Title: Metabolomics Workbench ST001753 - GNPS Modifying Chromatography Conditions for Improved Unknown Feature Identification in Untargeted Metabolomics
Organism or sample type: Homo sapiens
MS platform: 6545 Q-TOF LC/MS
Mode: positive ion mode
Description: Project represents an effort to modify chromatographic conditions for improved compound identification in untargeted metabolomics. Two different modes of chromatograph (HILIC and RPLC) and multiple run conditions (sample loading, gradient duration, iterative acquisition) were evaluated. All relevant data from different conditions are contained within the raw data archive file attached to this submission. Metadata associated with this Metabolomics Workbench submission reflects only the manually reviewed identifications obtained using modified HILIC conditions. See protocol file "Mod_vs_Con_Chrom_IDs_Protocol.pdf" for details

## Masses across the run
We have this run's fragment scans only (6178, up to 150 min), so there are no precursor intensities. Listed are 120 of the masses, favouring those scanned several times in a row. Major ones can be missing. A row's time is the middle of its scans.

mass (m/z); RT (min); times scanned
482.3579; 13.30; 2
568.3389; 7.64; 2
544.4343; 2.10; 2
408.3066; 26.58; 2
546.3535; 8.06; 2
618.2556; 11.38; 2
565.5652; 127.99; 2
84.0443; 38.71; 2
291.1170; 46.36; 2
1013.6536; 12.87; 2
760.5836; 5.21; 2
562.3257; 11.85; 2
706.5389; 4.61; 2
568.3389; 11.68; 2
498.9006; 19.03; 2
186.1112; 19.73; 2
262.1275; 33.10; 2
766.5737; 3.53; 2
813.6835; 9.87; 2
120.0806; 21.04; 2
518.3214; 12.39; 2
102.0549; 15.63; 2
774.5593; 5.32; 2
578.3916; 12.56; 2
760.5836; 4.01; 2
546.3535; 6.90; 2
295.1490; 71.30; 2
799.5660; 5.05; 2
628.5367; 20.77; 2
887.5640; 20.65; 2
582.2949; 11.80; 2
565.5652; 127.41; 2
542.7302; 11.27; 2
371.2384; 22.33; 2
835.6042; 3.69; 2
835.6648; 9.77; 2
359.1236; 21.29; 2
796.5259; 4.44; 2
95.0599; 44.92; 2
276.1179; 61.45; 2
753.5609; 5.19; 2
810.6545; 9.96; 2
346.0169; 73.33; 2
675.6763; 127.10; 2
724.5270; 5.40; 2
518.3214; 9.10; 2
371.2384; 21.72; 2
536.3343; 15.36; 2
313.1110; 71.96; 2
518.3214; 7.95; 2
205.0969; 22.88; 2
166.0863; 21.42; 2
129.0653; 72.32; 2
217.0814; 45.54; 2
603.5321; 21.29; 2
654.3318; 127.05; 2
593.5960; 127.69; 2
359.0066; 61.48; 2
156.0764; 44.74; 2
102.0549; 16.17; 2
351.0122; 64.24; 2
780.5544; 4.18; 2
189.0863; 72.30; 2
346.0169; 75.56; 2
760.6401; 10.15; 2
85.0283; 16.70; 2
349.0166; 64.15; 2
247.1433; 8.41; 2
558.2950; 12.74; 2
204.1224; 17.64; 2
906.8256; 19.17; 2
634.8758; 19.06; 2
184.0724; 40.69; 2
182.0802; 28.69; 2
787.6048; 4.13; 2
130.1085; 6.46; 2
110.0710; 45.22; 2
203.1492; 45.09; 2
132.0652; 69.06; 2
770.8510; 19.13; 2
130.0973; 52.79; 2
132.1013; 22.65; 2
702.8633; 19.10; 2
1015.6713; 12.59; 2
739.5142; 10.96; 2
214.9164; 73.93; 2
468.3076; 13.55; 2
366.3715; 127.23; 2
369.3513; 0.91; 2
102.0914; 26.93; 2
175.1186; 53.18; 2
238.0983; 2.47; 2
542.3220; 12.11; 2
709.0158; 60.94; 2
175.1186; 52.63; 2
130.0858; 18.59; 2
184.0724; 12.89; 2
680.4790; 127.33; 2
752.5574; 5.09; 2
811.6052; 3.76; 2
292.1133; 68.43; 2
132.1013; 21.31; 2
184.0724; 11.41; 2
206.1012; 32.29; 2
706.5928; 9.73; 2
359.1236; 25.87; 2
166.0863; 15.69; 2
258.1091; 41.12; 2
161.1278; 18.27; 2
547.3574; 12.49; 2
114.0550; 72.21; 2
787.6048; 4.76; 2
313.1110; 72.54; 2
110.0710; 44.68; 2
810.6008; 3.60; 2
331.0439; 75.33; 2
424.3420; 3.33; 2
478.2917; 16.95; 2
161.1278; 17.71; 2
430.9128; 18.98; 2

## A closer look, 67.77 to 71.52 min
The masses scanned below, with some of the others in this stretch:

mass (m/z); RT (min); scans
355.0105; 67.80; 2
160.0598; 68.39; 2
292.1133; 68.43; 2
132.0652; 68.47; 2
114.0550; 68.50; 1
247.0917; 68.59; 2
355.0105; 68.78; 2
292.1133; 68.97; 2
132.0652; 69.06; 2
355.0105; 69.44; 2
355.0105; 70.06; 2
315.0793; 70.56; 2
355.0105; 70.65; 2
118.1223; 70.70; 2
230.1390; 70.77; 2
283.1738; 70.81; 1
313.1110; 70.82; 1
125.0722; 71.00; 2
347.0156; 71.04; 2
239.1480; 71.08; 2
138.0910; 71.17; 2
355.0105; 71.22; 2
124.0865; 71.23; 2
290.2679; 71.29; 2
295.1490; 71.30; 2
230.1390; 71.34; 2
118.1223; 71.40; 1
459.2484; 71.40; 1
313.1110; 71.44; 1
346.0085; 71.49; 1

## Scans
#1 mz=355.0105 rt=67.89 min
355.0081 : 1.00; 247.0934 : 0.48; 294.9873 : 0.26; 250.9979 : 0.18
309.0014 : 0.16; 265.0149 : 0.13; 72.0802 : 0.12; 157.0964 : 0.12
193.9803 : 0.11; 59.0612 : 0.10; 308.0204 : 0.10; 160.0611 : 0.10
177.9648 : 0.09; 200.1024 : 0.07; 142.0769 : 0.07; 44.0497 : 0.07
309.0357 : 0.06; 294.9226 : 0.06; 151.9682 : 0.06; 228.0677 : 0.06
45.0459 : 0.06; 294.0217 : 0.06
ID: Low-mass fragments fit 72.0802 C4H10N+, 59.0612 C2H7N2+, 44.0497 C2H6N+.

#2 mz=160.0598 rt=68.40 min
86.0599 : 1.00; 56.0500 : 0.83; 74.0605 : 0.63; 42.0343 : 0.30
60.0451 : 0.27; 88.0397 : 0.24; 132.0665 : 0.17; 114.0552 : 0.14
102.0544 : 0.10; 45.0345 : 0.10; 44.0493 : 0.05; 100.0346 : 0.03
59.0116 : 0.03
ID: Composition C6H10NO4+; not identified further. Estimated probability 0.99. Likely class: Carboxylic acids and derivatives.

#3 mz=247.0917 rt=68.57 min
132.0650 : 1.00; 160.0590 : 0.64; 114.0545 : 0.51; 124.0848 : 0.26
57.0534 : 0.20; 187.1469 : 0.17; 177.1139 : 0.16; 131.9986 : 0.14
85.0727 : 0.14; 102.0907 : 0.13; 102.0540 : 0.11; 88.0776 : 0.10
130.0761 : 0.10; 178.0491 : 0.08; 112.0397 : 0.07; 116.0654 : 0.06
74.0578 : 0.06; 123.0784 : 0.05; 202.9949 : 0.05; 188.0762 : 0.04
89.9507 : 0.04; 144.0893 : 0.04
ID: Composition C9H15N2O6+; not identified further.

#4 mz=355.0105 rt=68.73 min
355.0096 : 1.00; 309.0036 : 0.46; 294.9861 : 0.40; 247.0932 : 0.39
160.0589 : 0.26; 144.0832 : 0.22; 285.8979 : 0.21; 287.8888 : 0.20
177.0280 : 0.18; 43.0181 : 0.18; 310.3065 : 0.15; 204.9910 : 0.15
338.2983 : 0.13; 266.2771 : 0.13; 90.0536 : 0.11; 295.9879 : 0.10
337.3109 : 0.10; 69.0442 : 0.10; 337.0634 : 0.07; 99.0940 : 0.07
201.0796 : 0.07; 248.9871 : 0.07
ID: Low-mass fragments fit 69.0442 C3H5N2+, 43.0181 C2H3O+.

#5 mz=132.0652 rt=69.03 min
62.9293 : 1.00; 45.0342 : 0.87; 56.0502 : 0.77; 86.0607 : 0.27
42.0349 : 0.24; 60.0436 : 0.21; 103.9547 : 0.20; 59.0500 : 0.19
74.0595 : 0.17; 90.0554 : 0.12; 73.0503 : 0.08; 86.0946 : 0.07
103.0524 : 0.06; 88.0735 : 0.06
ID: Losses from the precursor: C2H2O to 90.0554, CH2O2 to 86.0607. Peaks explained: 86.0607 C4H8NO+, 60.0436 C2H6NO+, 56.0502 C3H6N+, 45.0342 C2H5O+. Likely formula C5H9NO3 ([M+H]+, ion C5H10NO3+). Estimated probability 0.91.
Structure candidates for C5H9NO3 [M+H]+, most likely first: 3-(2-hydroxyethyl)-1,3-oxazolidin-5-one, O=C1CN(CCO)CO1 8% | 3-(2-hydroxyethyl)-1,3-oxazolidin-4-one, O=C1COCN1CCO 5% | other 87%

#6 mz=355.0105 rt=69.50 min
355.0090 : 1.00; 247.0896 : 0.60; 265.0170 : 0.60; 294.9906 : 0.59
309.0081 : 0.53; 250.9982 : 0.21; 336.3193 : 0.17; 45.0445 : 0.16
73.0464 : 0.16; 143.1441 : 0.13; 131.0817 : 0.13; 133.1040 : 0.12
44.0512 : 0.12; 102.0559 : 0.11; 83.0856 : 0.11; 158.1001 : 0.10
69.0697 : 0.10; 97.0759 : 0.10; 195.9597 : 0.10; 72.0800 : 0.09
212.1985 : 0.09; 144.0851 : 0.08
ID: Losses from the precursor: C2H4O2 to 294.9906. Low-mass fragments fit 97.0759 C5H9N2+, 83.0856 C6H11+, 72.0800 C4H10N+, 69.0697 C5H9+.

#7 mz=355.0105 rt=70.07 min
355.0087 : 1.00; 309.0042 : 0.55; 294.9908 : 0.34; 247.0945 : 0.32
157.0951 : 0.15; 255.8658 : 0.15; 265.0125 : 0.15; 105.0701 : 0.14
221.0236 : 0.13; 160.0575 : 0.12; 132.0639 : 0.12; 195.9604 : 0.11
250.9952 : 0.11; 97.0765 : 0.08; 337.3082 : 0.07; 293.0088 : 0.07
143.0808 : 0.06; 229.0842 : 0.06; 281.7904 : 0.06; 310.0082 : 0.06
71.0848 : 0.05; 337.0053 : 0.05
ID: Losses from the precursor: CH2O2 to 309.0042, C2H4O2 to 294.9908. Low-mass fragments fit 143.0808 C6H11N2O2+, 105.0701 C8H9+, 97.0765 C5H9N2+, 71.0848 C5H11+.

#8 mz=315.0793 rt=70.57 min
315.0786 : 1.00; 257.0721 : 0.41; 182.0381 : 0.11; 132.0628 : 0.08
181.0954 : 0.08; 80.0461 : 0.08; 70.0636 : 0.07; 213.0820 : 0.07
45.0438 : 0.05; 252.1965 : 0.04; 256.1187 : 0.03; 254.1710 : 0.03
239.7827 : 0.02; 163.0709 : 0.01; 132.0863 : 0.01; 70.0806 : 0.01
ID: Tentative composition C10H16N2NaO8+.

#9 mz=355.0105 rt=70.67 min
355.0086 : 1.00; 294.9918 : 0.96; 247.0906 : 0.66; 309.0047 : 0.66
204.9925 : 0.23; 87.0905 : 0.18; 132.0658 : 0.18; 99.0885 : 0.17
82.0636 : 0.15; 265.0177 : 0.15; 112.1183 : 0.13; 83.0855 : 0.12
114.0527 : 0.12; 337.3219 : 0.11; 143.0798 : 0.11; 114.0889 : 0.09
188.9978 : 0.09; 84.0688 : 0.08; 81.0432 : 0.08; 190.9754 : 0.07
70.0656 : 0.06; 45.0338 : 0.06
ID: Losses from the precursor: CH2O2 to 309.0047. Low-mass fragments fit 132.0658 C5H10NO3+, 87.0905 C4H11N2+, 83.0855 C6H11+, 70.0656 C4H8N+, 45.0338 C2H5O+.

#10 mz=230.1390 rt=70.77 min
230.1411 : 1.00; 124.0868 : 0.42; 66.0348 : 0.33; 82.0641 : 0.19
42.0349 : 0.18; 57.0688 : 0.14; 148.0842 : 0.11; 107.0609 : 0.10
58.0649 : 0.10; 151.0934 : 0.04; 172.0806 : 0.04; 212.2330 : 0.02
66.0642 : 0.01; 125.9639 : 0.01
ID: Tentative composition C12H16N5+. The call may need more than this one scan. Estimated probability 0.72.

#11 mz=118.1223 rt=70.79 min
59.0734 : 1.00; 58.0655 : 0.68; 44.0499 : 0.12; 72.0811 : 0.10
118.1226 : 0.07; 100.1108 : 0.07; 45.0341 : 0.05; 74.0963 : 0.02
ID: [M+H]+ of C6H15NO, probably N,N-Diethylethanolamine, CCN(CC)CCO. Estimated probability 0.80. Likely class: Organonitrogen compounds.
Structure candidates for C6H15NO [M+H]+, most likely first: N,N-Diethylethanolamine, CCN(CC)CCO 80% | other 20%

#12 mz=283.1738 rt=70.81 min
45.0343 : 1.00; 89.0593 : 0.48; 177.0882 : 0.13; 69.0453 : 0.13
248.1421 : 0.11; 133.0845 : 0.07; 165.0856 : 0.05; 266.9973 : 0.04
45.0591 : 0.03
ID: [M+H]+ of C12H26O7; best candidate, uncertain: Hexaethylene glycol, OCCOCCOCCOCCOCCOCCO. The call may need more than this one scan. Estimated probability 0.67.
Structure candidates for C12H26O7 [M+H]+, most likely first: Hexaethylene glycol, OCCOCCOCCOCCOCCOCCO 67% | other 33%

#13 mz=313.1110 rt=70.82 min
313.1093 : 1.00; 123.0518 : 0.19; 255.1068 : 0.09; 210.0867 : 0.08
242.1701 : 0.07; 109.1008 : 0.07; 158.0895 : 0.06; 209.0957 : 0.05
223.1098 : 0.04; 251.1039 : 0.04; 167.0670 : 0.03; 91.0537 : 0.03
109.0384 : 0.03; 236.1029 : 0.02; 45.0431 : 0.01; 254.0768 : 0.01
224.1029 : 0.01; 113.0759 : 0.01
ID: Low-mass fragments fit 109.1008 C8H13+, 91.0537 C7H7+. Possible markers: 91.0537 (benzyl or tropylium).

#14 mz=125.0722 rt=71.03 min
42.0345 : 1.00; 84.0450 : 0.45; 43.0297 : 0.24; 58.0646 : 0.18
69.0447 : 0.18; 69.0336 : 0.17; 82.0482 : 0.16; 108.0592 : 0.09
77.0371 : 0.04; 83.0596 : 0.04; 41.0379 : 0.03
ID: Low-mass fragments fit 84.0450 C4H6NO+, 69.0447 C3H5N2+, 69.0336 C4H5O+, 58.0646 C3H8N+, 42.0345 C2H4N+. Possible markers: 84.0450 (glutamate or glutamine fragment).

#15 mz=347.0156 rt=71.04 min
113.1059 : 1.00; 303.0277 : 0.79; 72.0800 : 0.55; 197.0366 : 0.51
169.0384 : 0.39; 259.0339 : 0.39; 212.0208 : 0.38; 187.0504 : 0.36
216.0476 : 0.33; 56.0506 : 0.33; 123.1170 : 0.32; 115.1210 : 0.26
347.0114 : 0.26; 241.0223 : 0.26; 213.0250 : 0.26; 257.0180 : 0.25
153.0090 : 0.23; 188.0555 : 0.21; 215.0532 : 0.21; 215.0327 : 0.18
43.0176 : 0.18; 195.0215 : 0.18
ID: Losses from the precursor: CO2 to 303.0277. Low-mass fragments fit 123.1170 C9H15+, 72.0800 C4H10N+, 43.0176 C2H3O+.

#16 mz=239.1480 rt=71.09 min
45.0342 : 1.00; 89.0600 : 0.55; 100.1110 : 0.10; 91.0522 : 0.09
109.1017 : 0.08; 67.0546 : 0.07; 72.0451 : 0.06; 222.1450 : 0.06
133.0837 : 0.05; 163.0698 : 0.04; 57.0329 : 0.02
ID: Peaks explained: 89.0600 C4H9O2+, 45.0342 C2H5O+. [M+H]+ of C10H22O6; best candidate, uncertain: pentaethylene glycol, OCCOCCOCCOCCOCCO. Estimated probability 0.64. Likely class: Organooxygen compounds.
Structure candidates for C10H22O6 [M+H]+, most likely first: pentaethylene glycol, OCCOCCOCCOCCOCCO 64% | other 36%

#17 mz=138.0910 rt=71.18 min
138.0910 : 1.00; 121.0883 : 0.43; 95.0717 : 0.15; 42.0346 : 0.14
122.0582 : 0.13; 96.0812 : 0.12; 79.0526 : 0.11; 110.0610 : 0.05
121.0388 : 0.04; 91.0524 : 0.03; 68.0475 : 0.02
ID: Losses from the precursor: C2H4 to 110.0610, C2H2O to 96.0812. Composition C8H12NO+; not identified further. This scan alone may not settle the call. Estimated probability 0.98.
Structure candidates, most likely first: 2,4,6-Trimethylpyridine 1-oxide, Cc1cc(C)[n+]([O-])c(C)c1 as [M+H]+ 10% | 1-hydroxy-3,4,5-trimethylpyridin-1-ium, Cc1c[n+](O)cc(C)c1C as [M]+ 9% | 1-hydroxy-2,3,6-trimethylpyridin-1-ium, Cc1ccc(C)[n+](O)c1C as [M]+ 8% | 1-hydroxy-2,3,4-trimethylpyridin-1-ium, Cc1cc[n+](O)c(C)c1C as [M]+ 5% | other 68%

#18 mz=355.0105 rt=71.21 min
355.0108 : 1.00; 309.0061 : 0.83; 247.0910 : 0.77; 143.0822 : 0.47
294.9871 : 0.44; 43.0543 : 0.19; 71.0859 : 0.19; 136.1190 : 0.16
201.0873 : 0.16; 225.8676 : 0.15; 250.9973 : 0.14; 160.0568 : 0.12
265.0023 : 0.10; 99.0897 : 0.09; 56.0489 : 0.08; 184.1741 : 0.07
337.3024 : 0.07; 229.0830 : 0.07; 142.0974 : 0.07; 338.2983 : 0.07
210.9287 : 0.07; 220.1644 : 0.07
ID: Losses from the precursor: CH2O2 to 309.0061. Low-mass fragments fit 71.0859 C5H11+, 56.0489 C3H6N+, 43.0543 C3H7+.

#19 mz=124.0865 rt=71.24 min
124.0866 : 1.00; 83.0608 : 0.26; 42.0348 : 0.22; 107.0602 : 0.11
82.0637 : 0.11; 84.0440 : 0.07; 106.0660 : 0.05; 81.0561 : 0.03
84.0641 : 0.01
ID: Losses from the precursor: NH3 to 107.0602. Tentative composition C6H10N3+. The call may need more than this one scan.

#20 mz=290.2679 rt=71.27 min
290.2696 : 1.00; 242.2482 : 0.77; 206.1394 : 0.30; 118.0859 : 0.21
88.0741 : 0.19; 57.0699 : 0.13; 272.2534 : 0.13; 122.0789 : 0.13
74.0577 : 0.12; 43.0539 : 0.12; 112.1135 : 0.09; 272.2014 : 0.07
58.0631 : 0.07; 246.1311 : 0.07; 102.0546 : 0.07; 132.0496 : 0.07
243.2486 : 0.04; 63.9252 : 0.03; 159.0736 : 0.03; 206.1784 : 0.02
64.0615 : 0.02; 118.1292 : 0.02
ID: Peaks explained: 242.2482 C15H32NO+, 118.0859 C5H12NO2+, 102.0546 C4H8NO2+, 57.0699 C4H9+, 43.0539 C3H7+. Likely formula C16H35NO3 ([M+H]+, ion C16H36NO3+). Estimated probability 0.86.

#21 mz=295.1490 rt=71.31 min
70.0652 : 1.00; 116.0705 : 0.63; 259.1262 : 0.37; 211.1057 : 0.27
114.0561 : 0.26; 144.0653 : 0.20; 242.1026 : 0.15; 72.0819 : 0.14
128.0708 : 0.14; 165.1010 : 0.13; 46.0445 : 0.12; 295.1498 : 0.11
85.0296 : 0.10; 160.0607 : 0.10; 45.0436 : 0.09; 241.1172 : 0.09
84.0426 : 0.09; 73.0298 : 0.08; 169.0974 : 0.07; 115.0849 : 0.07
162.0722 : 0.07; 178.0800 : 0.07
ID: Likely formula C11H22N2O7 ([M+H]+, ion C11H23N2O7+). Estimated probability 0.92.

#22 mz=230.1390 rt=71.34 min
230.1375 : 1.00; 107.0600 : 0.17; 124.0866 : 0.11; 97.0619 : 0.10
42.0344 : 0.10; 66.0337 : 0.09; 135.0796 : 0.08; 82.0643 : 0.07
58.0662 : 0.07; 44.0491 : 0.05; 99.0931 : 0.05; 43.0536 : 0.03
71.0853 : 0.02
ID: Low-mass fragments fit 107.0600 C6H7N2+, 82.0643 C5H8N+, 66.0337 C4H4N+, 44.0491 C2H6N+, 42.0344 C2H4N+.

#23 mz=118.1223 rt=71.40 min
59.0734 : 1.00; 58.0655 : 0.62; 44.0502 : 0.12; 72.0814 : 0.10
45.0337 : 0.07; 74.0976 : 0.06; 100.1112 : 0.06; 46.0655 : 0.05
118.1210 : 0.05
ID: [M+H]+ of C6H15NO, probably N,N-Diethylethanolamine, CCN(CC)CCO. Estimated probability 0.80. Likely class: Organonitrogen compounds.
Structure candidates for C6H15NO [M+H]+, most likely first: N,N-Diethylethanolamine, CCN(CC)CCO 80% | other 20%

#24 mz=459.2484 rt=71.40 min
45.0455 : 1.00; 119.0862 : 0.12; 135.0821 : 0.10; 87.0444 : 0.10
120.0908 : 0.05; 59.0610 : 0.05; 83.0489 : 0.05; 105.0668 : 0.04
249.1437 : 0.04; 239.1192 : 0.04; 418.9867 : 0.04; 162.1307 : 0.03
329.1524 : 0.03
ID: Low-mass fragments fit 119.0862 C9H11+, 87.0444 C4H7O2+.

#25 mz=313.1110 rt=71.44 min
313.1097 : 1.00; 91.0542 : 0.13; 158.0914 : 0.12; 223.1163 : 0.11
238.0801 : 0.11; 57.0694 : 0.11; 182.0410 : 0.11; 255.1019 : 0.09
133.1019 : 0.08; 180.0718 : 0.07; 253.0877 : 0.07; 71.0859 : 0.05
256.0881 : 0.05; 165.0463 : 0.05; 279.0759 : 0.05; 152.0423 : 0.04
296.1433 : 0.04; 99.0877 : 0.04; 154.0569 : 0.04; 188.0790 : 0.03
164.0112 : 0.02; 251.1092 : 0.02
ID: Losses from the precursor: C2H5NO2 to 238.0801. Low-mass fragments fit 158.0914 C6H12N3O2+, 91.0542 C7H7+, 71.0859 C5H11+, 57.0694 C4H9+. Possible markers: 91.0542 (benzyl or tropylium).

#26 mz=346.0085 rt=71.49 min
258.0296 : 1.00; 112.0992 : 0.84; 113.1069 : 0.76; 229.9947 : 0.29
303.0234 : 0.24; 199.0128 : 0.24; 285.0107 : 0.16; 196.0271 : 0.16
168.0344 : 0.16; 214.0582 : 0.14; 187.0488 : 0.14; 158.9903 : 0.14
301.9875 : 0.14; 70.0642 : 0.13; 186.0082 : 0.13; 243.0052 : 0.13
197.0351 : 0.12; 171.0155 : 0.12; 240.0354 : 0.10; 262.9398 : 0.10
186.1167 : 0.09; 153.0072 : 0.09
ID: Low-mass fragments fit 113.1069 C6H13N2+, 70.0642 C4H8N+.

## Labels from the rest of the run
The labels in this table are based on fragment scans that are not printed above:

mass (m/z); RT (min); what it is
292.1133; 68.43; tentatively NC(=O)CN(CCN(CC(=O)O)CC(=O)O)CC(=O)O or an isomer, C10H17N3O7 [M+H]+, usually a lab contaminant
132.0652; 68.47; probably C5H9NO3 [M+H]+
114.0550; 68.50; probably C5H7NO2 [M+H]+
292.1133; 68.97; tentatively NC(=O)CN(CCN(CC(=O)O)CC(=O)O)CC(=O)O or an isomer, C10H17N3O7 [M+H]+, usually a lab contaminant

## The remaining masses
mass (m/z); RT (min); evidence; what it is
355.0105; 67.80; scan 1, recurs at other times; not assigned (perhaps background, or a peak's tail)
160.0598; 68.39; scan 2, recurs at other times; C6H10NO4+ (perhaps background, or a peak's tail)
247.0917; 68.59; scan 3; probably C9H15N2O6+
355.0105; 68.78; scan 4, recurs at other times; not assigned (perhaps background, or a peak's tail)
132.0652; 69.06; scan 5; probably C5H9NO3 [M+H]+
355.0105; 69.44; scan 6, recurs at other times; not assigned (perhaps background, or a peak's tail)
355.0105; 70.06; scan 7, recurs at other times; not assigned (perhaps background, or a peak's tail)
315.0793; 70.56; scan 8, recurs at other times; tentatively C10H16N2NaO8+ (perhaps background, or a peak's tail)
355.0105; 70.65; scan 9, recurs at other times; not assigned (perhaps background, or a peak's tail)
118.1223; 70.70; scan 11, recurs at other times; likely N,N-Diethylethanolamine, C6H15NO [M+H]+, usually a lab contaminant (perhaps background, or a peak's tail)
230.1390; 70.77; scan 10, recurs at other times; tentatively C12H16N5+ (perhaps background, or a peak's tail)
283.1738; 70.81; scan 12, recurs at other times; tentatively Hexaethylene glycol, C12H26O7 [M+H]+, usually a lab contaminant (perhaps background, or a peak's tail)
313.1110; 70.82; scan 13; not assigned
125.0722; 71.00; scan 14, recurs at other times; not assigned (perhaps background, or a peak's tail)
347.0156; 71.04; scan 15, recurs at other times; not assigned (perhaps background, or a peak's tail)
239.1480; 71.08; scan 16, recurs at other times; tentatively pentaethylene glycol, C10H22O6 [M+H]+, usually a lab contaminant (perhaps background, or a peak's tail)
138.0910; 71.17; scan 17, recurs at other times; probably C8H12NO+ (perhaps background, or a peak's tail)
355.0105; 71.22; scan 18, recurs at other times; not assigned (perhaps background, or a peak's tail)
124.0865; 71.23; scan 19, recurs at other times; tentatively C6H10N3+ (perhaps background, or a peak's tail)
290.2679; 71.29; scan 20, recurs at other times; probably C16H35NO3 [M+H]+ (perhaps background, or a peak's tail)
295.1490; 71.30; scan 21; probably C11H22N2O7 [M+H]+
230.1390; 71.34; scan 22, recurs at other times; not assigned (perhaps background, or a peak's tail)
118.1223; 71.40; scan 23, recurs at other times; likely N,N-Diethylethanolamine, C6H15NO [M+H]+, usually a lab contaminant (perhaps background, or a peak's tail)
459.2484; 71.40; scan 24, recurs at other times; not assigned (perhaps background, or a peak's tail)
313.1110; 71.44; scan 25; not assigned
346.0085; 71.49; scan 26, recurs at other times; not assigned (perhaps background, or a peak's tail)